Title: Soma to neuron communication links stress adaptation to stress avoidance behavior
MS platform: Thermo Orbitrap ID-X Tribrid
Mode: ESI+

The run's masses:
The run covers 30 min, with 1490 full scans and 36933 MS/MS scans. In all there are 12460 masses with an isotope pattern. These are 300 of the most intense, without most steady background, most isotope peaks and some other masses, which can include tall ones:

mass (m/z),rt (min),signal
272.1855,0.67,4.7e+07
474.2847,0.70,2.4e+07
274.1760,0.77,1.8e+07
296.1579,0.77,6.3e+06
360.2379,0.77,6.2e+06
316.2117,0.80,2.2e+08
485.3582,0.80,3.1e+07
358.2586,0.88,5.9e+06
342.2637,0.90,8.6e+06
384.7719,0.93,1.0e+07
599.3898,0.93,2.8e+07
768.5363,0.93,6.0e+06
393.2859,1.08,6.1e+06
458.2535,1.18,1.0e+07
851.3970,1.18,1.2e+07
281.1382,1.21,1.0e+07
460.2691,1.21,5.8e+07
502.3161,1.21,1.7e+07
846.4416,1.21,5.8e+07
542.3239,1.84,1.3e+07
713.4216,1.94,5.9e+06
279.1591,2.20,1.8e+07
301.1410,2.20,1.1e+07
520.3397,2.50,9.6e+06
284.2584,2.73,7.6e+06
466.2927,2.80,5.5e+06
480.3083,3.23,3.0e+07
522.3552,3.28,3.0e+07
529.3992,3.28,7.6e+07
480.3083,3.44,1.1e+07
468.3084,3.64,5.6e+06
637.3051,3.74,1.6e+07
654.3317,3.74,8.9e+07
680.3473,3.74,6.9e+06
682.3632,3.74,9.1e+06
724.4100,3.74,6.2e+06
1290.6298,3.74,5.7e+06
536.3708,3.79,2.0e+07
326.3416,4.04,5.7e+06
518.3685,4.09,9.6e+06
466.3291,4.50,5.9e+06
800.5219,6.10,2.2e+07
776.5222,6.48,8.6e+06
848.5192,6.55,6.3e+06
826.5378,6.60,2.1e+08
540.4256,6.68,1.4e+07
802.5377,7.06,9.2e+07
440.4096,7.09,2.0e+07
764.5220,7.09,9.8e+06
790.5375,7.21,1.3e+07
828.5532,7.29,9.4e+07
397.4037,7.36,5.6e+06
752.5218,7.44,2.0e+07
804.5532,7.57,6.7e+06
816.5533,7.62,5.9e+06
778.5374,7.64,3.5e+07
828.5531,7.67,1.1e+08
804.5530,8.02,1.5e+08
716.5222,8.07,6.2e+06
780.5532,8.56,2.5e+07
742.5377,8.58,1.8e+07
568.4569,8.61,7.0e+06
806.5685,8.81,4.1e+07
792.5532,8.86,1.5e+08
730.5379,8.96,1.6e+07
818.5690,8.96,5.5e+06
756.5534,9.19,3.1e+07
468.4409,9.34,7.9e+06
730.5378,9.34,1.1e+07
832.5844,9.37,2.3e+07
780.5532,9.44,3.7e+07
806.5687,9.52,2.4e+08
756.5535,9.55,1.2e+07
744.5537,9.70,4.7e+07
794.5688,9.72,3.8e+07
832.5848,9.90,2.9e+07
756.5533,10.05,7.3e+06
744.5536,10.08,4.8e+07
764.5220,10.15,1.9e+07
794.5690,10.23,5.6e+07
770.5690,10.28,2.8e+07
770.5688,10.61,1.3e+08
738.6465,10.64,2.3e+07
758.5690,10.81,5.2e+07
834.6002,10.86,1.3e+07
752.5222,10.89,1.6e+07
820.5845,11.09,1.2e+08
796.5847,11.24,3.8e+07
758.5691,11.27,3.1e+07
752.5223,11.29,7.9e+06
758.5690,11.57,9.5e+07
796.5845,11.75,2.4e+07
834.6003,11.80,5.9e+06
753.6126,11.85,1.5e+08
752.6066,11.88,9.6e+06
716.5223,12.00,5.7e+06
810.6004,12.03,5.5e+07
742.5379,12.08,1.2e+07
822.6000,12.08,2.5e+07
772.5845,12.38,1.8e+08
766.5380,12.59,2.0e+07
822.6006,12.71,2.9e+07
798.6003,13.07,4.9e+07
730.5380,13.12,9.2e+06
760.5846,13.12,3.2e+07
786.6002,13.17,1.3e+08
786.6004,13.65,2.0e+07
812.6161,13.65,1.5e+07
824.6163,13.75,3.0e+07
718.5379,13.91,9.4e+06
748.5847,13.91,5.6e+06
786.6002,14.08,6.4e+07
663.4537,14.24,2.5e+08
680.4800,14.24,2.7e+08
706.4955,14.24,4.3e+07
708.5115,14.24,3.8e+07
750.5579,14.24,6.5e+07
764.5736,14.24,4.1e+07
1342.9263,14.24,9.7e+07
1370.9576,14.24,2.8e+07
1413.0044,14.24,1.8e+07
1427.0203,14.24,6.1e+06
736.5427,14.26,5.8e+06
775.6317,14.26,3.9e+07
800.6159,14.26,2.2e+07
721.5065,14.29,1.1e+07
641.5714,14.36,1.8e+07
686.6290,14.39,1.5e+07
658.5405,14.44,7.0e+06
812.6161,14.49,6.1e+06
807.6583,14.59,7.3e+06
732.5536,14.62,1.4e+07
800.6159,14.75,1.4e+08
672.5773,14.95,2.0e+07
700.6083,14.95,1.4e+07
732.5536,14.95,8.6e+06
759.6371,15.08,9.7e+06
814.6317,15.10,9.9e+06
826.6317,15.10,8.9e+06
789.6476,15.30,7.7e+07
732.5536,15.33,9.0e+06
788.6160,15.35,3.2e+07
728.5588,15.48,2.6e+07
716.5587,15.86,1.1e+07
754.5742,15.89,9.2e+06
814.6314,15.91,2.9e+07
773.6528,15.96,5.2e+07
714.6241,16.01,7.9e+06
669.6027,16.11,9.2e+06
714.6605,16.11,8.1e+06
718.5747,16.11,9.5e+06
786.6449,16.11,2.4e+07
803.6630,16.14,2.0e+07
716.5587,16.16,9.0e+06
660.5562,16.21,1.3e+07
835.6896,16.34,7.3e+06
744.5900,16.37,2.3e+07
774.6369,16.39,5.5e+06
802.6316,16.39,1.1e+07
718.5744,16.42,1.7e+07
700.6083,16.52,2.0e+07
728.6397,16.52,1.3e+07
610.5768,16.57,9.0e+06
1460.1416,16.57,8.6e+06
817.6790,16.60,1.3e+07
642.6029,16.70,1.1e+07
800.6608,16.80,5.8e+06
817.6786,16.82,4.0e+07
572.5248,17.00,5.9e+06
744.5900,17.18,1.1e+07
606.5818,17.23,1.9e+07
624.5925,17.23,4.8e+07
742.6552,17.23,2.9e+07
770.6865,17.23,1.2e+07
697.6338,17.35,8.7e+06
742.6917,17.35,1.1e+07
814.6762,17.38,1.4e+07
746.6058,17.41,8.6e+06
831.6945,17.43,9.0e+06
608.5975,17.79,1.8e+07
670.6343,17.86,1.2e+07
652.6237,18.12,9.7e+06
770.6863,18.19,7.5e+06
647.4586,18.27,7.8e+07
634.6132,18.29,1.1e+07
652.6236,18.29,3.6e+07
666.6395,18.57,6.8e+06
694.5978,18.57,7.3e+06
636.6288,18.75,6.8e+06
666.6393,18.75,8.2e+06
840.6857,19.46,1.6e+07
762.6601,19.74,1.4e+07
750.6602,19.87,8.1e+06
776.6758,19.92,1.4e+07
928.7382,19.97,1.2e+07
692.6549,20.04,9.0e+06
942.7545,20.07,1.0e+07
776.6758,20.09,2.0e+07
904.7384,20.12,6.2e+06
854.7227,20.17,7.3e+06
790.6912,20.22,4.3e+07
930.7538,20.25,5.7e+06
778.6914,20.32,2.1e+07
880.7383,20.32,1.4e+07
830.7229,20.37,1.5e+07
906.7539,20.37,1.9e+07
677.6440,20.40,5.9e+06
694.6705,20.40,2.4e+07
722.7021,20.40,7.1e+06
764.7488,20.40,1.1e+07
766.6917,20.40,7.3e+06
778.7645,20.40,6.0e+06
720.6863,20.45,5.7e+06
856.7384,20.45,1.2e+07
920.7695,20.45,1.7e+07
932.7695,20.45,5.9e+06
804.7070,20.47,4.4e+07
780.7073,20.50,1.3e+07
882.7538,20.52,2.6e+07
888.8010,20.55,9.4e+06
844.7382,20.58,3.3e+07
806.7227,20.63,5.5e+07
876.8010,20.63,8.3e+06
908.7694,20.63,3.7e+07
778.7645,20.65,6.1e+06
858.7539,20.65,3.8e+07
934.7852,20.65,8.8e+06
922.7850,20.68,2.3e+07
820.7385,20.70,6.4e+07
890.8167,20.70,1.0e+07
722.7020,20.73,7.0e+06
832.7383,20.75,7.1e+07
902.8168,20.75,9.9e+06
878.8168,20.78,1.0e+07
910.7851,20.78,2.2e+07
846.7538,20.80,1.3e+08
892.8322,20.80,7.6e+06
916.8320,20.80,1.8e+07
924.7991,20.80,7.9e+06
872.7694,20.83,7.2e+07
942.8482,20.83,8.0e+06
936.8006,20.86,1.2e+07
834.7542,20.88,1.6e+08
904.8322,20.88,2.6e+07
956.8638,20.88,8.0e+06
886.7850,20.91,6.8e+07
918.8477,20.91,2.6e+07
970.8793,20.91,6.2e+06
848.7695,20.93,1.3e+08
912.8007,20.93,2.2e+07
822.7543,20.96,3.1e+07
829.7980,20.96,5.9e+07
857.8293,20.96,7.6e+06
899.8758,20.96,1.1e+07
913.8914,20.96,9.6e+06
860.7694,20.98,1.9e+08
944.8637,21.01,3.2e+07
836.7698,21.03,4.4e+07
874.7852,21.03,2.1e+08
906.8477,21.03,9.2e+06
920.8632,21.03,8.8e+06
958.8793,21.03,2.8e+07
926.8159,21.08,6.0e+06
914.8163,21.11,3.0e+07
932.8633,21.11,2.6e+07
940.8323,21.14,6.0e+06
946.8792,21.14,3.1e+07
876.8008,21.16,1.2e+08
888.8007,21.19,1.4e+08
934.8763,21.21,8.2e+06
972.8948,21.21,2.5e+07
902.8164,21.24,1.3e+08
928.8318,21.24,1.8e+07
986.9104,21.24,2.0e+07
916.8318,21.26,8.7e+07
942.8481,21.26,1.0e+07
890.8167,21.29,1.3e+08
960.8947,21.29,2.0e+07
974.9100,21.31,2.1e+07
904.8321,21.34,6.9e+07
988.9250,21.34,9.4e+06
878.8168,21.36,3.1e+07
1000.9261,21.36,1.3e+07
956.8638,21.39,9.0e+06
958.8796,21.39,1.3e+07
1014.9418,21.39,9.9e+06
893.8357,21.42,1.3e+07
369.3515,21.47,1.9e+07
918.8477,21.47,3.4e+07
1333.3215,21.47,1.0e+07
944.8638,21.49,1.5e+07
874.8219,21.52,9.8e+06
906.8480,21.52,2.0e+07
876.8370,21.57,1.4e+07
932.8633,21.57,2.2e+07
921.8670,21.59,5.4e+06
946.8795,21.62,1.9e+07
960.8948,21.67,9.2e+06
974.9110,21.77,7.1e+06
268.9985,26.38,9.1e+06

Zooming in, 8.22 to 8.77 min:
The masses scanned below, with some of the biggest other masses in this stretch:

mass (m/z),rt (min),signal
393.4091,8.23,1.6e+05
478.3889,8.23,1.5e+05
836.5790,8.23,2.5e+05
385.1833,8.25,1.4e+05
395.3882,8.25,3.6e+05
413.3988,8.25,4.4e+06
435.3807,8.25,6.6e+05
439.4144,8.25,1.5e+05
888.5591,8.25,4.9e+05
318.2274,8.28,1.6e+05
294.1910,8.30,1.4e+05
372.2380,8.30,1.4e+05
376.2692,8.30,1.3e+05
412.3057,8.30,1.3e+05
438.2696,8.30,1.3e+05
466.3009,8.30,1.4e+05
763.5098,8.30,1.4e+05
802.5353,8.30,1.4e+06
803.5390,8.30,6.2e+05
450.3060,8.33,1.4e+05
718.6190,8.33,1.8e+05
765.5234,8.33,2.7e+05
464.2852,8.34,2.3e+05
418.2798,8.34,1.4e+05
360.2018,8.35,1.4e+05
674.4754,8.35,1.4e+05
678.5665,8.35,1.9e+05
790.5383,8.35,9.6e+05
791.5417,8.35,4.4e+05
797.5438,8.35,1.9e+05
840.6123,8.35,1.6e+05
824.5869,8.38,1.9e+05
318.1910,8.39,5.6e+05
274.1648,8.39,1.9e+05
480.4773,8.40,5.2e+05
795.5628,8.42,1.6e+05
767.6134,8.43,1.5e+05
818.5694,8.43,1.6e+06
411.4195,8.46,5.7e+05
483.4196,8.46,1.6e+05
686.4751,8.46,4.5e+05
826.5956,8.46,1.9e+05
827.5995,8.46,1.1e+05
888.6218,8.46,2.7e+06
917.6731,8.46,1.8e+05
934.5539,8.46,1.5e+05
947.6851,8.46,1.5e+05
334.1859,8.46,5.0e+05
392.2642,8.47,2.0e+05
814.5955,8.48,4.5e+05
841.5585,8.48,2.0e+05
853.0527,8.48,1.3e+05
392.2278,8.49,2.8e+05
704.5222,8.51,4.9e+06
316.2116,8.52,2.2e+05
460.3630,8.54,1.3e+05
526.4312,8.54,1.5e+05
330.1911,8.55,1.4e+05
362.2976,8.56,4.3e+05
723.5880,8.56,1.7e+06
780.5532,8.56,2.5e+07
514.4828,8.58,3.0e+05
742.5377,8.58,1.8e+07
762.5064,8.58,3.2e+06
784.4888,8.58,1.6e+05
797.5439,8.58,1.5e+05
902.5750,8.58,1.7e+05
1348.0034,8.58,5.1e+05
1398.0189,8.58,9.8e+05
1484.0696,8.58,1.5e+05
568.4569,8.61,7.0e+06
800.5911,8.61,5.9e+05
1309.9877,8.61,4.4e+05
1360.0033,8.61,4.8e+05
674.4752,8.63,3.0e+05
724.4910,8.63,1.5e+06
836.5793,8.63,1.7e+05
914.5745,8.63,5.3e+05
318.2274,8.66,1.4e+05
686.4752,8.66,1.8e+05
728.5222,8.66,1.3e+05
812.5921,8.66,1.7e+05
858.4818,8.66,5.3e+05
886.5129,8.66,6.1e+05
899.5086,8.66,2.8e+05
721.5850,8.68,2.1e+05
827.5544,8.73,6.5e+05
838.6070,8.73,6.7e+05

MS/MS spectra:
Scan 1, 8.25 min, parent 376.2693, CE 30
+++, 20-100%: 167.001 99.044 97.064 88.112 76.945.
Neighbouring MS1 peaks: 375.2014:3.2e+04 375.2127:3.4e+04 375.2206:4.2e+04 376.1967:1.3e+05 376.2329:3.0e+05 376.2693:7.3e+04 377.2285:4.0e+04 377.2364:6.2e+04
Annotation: The ion is C19H38NO6+. Confidence 0.91.
Peaks:
88.112 C5H14N+
97.064 C6H9O+
99.044 C5H7O2+

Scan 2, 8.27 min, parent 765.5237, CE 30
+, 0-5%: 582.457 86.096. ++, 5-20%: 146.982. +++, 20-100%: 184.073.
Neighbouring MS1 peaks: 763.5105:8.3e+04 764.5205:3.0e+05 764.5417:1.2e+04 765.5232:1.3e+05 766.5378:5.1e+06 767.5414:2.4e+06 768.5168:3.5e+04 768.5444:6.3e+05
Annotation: The ion is C41H76NNaO8P+. Confidence 0.95. Class: Glycerophospholipids. What was isolated is the M+1 isotope of that ion.

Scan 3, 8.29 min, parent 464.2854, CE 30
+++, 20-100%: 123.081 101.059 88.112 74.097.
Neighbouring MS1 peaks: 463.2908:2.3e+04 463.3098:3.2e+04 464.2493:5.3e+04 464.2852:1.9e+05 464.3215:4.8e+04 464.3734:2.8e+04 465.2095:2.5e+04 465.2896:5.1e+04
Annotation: Best ion formula, uncertain: C22H42NO9+. Another ion of the same compound would help confirm this. Confidence 0.53.
Peaks:
74.097 C4H12N+
88.112 C5H14N+
101.059 C5H9O2+

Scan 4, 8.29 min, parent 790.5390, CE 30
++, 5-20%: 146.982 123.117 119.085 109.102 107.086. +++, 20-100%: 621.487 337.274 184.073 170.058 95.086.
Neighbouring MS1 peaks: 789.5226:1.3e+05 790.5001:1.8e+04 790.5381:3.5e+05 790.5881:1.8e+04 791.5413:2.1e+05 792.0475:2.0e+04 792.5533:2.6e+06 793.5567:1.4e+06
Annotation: Ion C45H77NO8P+, likely [M+H]+ of C45H76NO8P; structure open. Confidence 0.99. Class: Glycerophospholipids.
Peaks:
95.086 C7H11+
107.086 C8H11+
109.102 C8H13+
119.085 C9H11+
123.117 C9H15+
170.058 C4H13NO4P+
184.073 C5H15NO4P+
621.487 C41H65O4+
Ranked candidates for C45H76NO8P [M+H]+:
CCC=CCC=CCC=CCC=CCC=CCCCC(=O)OC(COC(=O)CCCCCCCC=CCC=CCCCCC)COP(=O)(O)OCCN(C)C 22%
CCC=CCC=CCC=CCC=CCC=CCCCC(=O)OCC(COP(=O)(O)OCCN(C)C)OC(=O)CCCCCCCC=CCC=CCCCCC 17%
other 61%

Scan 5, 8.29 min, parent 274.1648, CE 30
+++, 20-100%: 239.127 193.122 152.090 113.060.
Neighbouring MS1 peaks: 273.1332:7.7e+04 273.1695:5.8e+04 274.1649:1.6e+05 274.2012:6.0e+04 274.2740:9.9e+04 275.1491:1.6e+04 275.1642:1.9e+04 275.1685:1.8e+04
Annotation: Best ion formula, uncertain: C13H24NO5+. Confidence 0.51. The spectrum may be mixed.
Peaks:
113.060 C6H9O2+
193.122 C12H17O2+
239.127 C13H19O4+

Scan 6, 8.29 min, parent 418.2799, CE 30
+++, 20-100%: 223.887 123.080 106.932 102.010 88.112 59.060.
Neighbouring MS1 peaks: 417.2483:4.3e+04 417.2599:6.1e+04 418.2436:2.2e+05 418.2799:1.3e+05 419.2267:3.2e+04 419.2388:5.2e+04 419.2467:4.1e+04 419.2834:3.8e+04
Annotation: Best ion formula, uncertain: C21H40NO7+. This scan alone may not settle the call. Confidence 0.83. The spectrum may be mixed.
Peaks:
88.112 C5H14N+
123.080 C8H11O+

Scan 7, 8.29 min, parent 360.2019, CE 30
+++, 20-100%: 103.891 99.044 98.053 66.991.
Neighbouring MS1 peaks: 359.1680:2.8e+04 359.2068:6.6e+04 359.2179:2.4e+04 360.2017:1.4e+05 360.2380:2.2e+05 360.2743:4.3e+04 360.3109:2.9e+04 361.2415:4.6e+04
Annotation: The ion is C17H30NO7+. Another ion of the same compound would help confirm this. Some main peaks are unassigned, so the spectrum may be mixed. The spectrum may be mixed.

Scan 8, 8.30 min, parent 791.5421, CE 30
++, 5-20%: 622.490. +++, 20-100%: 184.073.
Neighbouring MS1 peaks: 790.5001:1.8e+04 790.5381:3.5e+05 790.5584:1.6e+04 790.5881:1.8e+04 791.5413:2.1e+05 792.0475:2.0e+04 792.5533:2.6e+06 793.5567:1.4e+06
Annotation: Tentatively CCC=CCC=CCC=CCCCCCCCC(=O)OCC(COP(=O)(O)OCCN(C)C)OC(=O)CCCC=CCC=CCC=CCC=CCCCCC or a related isomer (C45H76NO8P, [M+H]+). Confidence 0.52. Class: Glycerophospholipids. What was isolated is the M+1 isotope of that ion.

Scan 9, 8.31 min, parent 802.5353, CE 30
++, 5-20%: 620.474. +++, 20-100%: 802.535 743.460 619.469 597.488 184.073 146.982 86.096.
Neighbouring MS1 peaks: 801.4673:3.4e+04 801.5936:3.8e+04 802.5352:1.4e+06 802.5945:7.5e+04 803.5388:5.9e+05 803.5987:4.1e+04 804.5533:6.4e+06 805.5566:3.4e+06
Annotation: Ion C44H78NNaO8P+, likely [M+Na]+ of C44H78NO8P; structure open. Confidence 0.95. Class: Glycerophospholipids.
Peaks:
86.096 C5H12N+
146.982 C2H5NaO4P+
597.488 C39H65O4+
743.460 C41H69NaO8P+
802.535 C44H78NNaO8P+ precursor

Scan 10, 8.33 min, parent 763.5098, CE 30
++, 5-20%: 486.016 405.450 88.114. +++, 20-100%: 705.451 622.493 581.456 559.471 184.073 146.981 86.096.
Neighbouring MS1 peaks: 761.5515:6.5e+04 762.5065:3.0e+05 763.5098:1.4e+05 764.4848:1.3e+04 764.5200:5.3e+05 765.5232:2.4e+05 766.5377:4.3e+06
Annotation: The ion is C43H73NO8P+. What was isolated is the M+1 isotope of that ion.

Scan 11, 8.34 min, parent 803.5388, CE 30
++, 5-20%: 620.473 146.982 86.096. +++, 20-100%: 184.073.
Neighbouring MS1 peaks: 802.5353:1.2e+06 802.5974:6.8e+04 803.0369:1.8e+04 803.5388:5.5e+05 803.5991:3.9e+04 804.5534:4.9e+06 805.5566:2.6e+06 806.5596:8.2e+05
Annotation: The ion is C44H78NNaO8P+. Confidence 0.97. Class: Glycerophospholipids. What was isolated is the M+1 isotope of that ion.

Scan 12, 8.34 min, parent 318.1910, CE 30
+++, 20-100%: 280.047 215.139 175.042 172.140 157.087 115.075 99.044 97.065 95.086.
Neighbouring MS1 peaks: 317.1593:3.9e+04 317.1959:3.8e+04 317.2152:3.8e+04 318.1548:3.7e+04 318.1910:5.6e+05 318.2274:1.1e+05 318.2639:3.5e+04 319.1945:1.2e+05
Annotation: The ion is C15H28NO6+. This scan alone may not settle the call. Confidence 0.91.
Peaks:
95.086 C7H11+
97.065 C6H9O+
99.044 C5H7O2+
115.075 C6H11O2+
157.087 C8H13O3+

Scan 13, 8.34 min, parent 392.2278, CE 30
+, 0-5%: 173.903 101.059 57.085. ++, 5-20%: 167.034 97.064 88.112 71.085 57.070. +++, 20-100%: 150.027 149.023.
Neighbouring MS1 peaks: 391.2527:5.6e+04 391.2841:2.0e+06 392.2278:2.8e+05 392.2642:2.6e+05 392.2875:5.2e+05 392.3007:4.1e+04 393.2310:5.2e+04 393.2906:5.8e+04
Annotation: Best ion formula, uncertain: C18H34NO8+. Another ion of the same compound would help confirm this. Confidence 0.81. The spectrum may be mixed.
Peaks:
57.070 C4H9+
71.085 C5H11+
88.112 C5H14N+
97.064 C6H9O+
101.059 C5H9O2+
149.023 C8H5O3+
167.034 C8H7O4+

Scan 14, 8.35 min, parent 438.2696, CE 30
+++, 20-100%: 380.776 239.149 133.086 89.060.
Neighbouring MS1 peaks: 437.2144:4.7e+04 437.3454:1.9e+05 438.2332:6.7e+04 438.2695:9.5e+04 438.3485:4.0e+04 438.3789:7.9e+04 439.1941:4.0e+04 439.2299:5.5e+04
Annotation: Best ion formula, uncertain: C20H40NO9+. This spectrum alone may not be enough to confirm it. Confidence 0.79. The spectrum may be mixed.
Peaks:
89.060 C4H9O2+
133.086 C6H13O3+
239.149 C10H23O6+

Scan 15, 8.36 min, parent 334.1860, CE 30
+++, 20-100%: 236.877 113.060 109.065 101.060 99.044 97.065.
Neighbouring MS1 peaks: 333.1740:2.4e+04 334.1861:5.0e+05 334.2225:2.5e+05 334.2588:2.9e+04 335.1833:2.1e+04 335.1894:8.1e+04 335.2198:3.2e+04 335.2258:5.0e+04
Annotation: Ion C15H28NO7+, likely [M+NH4]+ of C15H24O7; structure open. Confidence 0.77.
Peaks:
97.065 C6H9O+
99.044 C5H7O2+
101.060 C5H9O2+
109.065 C7H9O+
113.060 C6H9O2+

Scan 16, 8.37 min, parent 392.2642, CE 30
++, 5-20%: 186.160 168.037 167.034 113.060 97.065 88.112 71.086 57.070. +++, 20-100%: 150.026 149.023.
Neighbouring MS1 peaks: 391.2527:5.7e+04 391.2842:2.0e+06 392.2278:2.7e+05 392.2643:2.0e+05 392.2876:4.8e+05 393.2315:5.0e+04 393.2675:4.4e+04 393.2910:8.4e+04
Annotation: Best ion formula, uncertain: C19H38NO7+. Another ion of the same compound would help confirm this. Confidence 0.78. The spectrum may be mixed.
Peaks:
57.070 C4H9+
71.086 C5H11+
88.112 C5H14N+
97.065 C6H9O+
113.060 C6H9O2+
149.023 C8H5O3+
167.034 C8H7O4+

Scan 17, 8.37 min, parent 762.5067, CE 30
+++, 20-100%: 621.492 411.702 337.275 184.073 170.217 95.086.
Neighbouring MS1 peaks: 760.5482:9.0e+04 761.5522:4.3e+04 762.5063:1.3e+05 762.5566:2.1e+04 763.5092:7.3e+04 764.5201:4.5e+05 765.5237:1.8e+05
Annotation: The ion is C43H73NO8P+.

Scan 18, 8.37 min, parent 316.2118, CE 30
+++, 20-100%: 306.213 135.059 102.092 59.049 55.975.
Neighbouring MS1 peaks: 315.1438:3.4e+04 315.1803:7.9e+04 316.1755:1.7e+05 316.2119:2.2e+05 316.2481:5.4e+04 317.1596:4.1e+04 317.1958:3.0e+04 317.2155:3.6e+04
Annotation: Best ion formula, uncertain: C16H30NO5+. This scan alone may not settle the call. Some main peaks are unassigned, so the spectrum may be mixed. The spectrum may be mixed.

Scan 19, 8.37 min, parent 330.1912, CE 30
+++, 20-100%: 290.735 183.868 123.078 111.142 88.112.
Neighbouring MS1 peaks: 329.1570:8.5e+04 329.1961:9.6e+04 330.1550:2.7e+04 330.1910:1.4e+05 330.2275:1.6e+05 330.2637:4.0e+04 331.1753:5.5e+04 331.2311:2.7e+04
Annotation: Best ion formula, uncertain: C16H28NO6+. This scan alone may not settle the call. Some main peaks are unassigned, so the spectrum may be mixed. The spectrum may be mixed.

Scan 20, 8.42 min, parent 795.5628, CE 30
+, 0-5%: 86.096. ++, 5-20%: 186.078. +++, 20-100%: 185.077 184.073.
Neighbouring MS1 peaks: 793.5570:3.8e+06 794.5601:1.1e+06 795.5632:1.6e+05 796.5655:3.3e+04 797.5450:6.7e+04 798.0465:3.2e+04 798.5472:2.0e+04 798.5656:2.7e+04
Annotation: The ion is C44H80N2O8P+. Another ion of the same compound would help confirm this. Confidence 0.91.
Peaks:
86.096 C5H12N+
184.073 C5H15NO4P+

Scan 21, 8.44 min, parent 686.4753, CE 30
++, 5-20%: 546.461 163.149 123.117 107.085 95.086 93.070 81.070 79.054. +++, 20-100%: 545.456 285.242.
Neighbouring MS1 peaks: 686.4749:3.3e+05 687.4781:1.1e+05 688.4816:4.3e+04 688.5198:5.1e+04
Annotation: Lipid: PE 32:3 (C37H68NO8P, [M+H]+).
Peaks:
79.054 C6H7+
81.070 C6H9+
93.070 C7H9+
95.086 C7H11+
107.085 C8H11+
123.117 C9H15+
285.242 C17H33O3+
545.456 C35H61O4+

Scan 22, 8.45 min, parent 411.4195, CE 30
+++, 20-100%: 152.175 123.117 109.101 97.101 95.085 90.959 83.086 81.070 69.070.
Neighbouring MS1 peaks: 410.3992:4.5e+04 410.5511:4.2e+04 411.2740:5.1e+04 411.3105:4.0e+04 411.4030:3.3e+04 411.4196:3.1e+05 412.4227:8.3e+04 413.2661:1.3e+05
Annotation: Ion C27H55O2+, likely [M+H]+ of C27H54O2; structure open. Confidence 0.92.
Peaks:
69.070 C5H9+
81.070 C6H9+
83.086 C6H11+
95.085 C7H11+
97.101 C7H13+
109.101 C8H13+
123.117 C9H15+

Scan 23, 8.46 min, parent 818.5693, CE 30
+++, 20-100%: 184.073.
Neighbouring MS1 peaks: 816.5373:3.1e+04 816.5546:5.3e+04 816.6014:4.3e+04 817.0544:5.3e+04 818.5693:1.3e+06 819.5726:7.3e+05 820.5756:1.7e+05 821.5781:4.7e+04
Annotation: Ion C47H81NO8P+, likely [M+H]+ of C47H80NO8P; structure open. Confidence 0.94. Class: Glycerophospholipids.
Peaks:
184.073 C5H15NO4P+

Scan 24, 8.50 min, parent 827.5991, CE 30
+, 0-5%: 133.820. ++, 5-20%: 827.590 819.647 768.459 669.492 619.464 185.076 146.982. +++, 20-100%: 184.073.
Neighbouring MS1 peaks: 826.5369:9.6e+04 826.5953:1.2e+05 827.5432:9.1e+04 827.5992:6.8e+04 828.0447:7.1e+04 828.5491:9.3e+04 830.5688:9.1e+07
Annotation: Probably PC 38:4;O, C46H84NO9P, as [M+H]+. What was isolated is the M+1 isotope of that ion. Confidence 0.83. The spectrum may be mixed.

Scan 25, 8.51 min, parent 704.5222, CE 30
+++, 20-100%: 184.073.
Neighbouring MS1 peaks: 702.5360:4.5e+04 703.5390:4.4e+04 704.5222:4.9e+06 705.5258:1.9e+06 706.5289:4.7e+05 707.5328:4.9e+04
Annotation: Ion C38H75NO8P+, likely [M+H]+ of C38H74NO8P; structure open. Confidence 0.96. Class: Glycerophospholipids.
Peaks:
184.073 C5H15NO4P+

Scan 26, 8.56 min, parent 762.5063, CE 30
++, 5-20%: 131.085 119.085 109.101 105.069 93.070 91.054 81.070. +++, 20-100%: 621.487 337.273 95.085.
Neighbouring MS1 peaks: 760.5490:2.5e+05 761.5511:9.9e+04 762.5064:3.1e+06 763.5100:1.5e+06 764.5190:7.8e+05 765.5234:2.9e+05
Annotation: Lipid: PE 38:7 (C43H72NO8P, [M+H]+).
Peaks:
81.070 C6H9+
91.054 C7H7+
93.070 C7H9+
95.085 C7H11+
105.069 C8H9+
109.101 C8H13+
119.085 C9H11+
131.085 C10H11+
337.273 C21H37O3+
621.487 C41H65O4+

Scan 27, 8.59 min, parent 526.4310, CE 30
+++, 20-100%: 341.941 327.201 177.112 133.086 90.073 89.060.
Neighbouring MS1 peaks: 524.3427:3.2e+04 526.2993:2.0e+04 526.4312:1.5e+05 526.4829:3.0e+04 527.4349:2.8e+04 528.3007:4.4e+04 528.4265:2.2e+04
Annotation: Ion C27H60NO8+, likely [M+NH4]+ of C27H56O8; structure open. Confidence 0.96. Class: Organooxygen compounds.
Peaks:
327.201 C14H31O8+
Ranked candidates for C27H56O8 [M+NH4]+:
CCCCCCCCCCCCCOCCOCCOCCOCCOCCOCCOCCO 19%
CCCCCCCCCCCC(C)OCCOCCOCCOCCOCCOCCOCCO (in silico) 10%
other 71%

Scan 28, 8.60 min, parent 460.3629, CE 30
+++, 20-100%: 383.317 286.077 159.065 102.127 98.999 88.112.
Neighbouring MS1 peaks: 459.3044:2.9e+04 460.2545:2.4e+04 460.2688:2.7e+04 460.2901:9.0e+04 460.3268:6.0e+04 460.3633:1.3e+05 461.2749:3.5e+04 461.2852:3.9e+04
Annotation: The ion is C25H50NO6+. Confidence 0.96.
Peaks:
159.065 C7H11O4+

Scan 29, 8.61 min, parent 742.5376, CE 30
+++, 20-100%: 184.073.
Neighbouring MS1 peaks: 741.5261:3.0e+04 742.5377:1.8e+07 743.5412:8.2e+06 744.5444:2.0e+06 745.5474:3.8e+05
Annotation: Ion C41H77NO8P+, likely [M+H]+ of C41H76NO8P; structure open. Confidence 0.98. Class: Glycerophospholipids.
Peaks:
184.073 C5H15NO4P+

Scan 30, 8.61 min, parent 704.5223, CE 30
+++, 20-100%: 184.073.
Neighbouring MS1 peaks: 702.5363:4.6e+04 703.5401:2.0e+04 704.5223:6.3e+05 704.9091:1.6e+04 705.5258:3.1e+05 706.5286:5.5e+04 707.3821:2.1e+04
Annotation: Lipid PC 30:1 (C38H74NO8P, [M+H]+); chains and positions are not fixed. Confidence 0.99.
Peaks:
184.073 C5H15NO4P+

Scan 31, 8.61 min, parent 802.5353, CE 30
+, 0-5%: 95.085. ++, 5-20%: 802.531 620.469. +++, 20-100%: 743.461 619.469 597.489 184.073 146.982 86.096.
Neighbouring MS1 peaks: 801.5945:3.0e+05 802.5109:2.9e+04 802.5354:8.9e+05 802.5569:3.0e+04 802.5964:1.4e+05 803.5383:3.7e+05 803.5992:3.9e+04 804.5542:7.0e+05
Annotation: Ion C44H78NNaO8P+, likely [M+Na]+ of C44H78NO8P; structure open. Confidence 0.95. Class: Glycerophospholipids.
Peaks:
86.096 C5H12N+
95.085 C7H11+
146.982 C2H5NaO4P+
743.461 C41H69NaO8P+
802.531 C44H78NNaO8P+ precursor

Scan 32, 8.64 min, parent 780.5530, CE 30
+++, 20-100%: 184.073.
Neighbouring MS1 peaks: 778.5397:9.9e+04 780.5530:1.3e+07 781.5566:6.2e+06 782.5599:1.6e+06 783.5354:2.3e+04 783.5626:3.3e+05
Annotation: Ion C44H79NO8P+, likely [M+H]+ of C44H78NO8P; structure open. Confidence 1.00. Class: Glycerophospholipids.
Peaks:
184.073 C5H15NO4P+

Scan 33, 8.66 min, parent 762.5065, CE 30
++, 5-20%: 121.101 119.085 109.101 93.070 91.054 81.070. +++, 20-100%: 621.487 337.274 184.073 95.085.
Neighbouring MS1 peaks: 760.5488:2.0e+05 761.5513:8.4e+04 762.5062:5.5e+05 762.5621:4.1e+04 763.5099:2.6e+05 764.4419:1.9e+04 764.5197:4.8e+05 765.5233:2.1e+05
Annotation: The ion is C43H73NO8P+. Confidence 1.00. Class: Glycerophospholipids.
Peaks:
81.070 C6H9+
91.054 C7H7+
93.070 C7H9+
95.085 C7H11+
109.101 C8H13+
119.085 C9H11+
121.101 C9H13+
184.073 C5H15NO4P+
337.274 C21H37O3+
621.487 C41H65O4+

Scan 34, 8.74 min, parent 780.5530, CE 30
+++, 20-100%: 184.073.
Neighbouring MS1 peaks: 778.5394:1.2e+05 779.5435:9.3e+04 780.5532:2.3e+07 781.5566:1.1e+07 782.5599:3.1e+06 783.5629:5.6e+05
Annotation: Ion C44H79NO8P+, likely [M+H]+ of C44H78NO8P; structure open. Confidence 1.00. Class: Glycerophospholipids.
Peaks:
184.073 C5H15NO4P+

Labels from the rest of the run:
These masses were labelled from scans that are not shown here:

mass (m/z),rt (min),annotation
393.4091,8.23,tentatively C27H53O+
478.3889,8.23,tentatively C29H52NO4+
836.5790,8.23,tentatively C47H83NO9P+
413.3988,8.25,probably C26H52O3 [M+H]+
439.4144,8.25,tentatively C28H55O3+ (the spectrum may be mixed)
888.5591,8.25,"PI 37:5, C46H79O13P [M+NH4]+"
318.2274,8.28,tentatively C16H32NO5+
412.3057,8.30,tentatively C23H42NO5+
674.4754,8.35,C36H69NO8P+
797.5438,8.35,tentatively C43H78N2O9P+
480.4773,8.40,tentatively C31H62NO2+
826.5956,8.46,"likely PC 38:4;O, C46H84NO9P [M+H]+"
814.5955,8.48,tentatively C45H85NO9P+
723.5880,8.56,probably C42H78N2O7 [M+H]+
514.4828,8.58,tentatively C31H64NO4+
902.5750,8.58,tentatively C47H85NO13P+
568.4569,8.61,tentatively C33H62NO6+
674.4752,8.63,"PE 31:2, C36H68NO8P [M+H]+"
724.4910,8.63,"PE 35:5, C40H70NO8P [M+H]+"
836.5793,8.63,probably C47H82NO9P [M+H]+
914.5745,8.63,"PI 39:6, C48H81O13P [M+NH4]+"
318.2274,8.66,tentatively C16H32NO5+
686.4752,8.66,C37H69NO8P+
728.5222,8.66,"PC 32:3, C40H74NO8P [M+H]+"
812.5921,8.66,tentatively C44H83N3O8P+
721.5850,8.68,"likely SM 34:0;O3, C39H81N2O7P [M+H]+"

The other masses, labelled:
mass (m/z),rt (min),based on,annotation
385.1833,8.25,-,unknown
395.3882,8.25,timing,probably [M+H-H2O]+ of the molecule that gives 413.3988 (C26H52O3)
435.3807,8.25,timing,probably [M+Na]+ of the molecule that gives 413.3988 (C26H52O3)
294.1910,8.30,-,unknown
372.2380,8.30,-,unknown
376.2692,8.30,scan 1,C19H38NO6+
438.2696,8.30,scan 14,tentatively C20H40NO9+ (the spectrum may be mixed)
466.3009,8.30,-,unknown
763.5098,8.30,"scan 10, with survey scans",probably an isotope peak of 762.5067
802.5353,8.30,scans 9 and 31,probably C44H78NO8P [M+Na]+
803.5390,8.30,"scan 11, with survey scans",probably an isotope peak of 802.5353
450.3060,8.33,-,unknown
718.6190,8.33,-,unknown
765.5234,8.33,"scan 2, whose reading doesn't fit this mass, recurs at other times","unknown (perhaps background, or a peak's tail)"
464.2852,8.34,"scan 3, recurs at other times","tentatively C22H42NO9+ (perhaps background, or a peak's tail)"
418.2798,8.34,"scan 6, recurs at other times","tentatively C21H40NO7+ (the spectrum may be mixed) (perhaps background, or a peak's tail)"
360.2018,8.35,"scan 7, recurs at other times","probably C17H30NO7+ (the spectrum may be mixed) (perhaps background, or a peak's tail)"
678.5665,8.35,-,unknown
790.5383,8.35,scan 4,probably C45H76NO8P [M+H]+
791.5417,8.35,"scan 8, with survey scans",probably an isotope peak of 790.5383
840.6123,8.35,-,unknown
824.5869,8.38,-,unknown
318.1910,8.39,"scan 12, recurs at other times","probably C15H28NO6+ (perhaps background, or a peak's tail)"
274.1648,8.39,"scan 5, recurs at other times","tentatively C13H24NO5+ (the spectrum may be mixed) (perhaps background, or a peak's tail)"
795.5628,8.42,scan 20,probably C44H80N2O8P+
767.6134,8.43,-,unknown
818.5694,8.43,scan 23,probably C47H80NO8P [M+H]+
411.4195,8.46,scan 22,probably C27H54O2 [M+H]+
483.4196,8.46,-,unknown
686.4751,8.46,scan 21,"PE 32:3, C37H68NO8P [M+H]+"
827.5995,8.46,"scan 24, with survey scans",probably an isotope peak of 826.5956
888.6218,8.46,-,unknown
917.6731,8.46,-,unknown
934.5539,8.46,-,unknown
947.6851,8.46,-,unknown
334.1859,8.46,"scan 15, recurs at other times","probably C15H24O7 [M+NH4]+ (perhaps background, or a peak's tail)"
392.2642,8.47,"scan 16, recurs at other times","tentatively C19H38NO7+ (the spectrum may be mixed) (perhaps background, or a peak's tail)"
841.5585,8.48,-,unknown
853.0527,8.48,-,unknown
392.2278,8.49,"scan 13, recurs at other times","tentatively C18H34NO8+ (the spectrum may be mixed) (perhaps background, or a peak's tail)"
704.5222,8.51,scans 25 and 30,"PC 30:1, C38H74NO8P [M+H]+"
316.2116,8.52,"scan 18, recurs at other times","tentatively C16H30NO5+ (the spectrum may be mixed) (perhaps background, or a peak's tail)"
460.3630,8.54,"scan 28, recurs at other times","C25H50NO6+ (perhaps background, or a peak's tail)"
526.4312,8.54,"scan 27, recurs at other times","probably C27H56O8 [M+NH4]+ (perhaps background, or a peak's tail)"
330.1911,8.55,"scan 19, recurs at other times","tentatively C16H28NO6+ (the spectrum may be mixed) (perhaps background, or a peak's tail)"
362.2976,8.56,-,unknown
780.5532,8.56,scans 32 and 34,probably C44H78NO8P [M+H]+
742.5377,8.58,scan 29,probably C41H76NO8P [M+H]+
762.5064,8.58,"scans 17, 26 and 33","PE 38:7, C43H72NO8P [M+H]+"
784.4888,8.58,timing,probably [M+Na]+ of the molecule that gives 762.5064 (PE 38:7)
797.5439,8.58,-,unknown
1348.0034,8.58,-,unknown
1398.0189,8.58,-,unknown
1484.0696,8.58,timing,probably [2M+H]+ of the molecule that gives 742.5377 (C41H76NO8P)
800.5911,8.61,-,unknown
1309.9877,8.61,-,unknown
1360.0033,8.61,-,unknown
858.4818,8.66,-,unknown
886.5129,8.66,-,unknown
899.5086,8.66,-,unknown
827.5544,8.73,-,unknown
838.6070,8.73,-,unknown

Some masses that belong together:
- At 8.25 min, 3 masses probably come from one molecule, C26H52O3: 413.3988 [M+H]+, 435.3807 [M+Na]+ and 395.3882 [M+H-H2O]+.
- At 8.58 min, 2 masses probably come from one molecule, PE 38:7 (C43H72NO8P): 762.5064 [M+H]+ and 784.4888 [M+Na]+.
- At 8.58 min, 2 masses probably come from one molecule, C41H76NO8P: 742.5377 [M+H]+ and 1484.0696 [2M+H]+.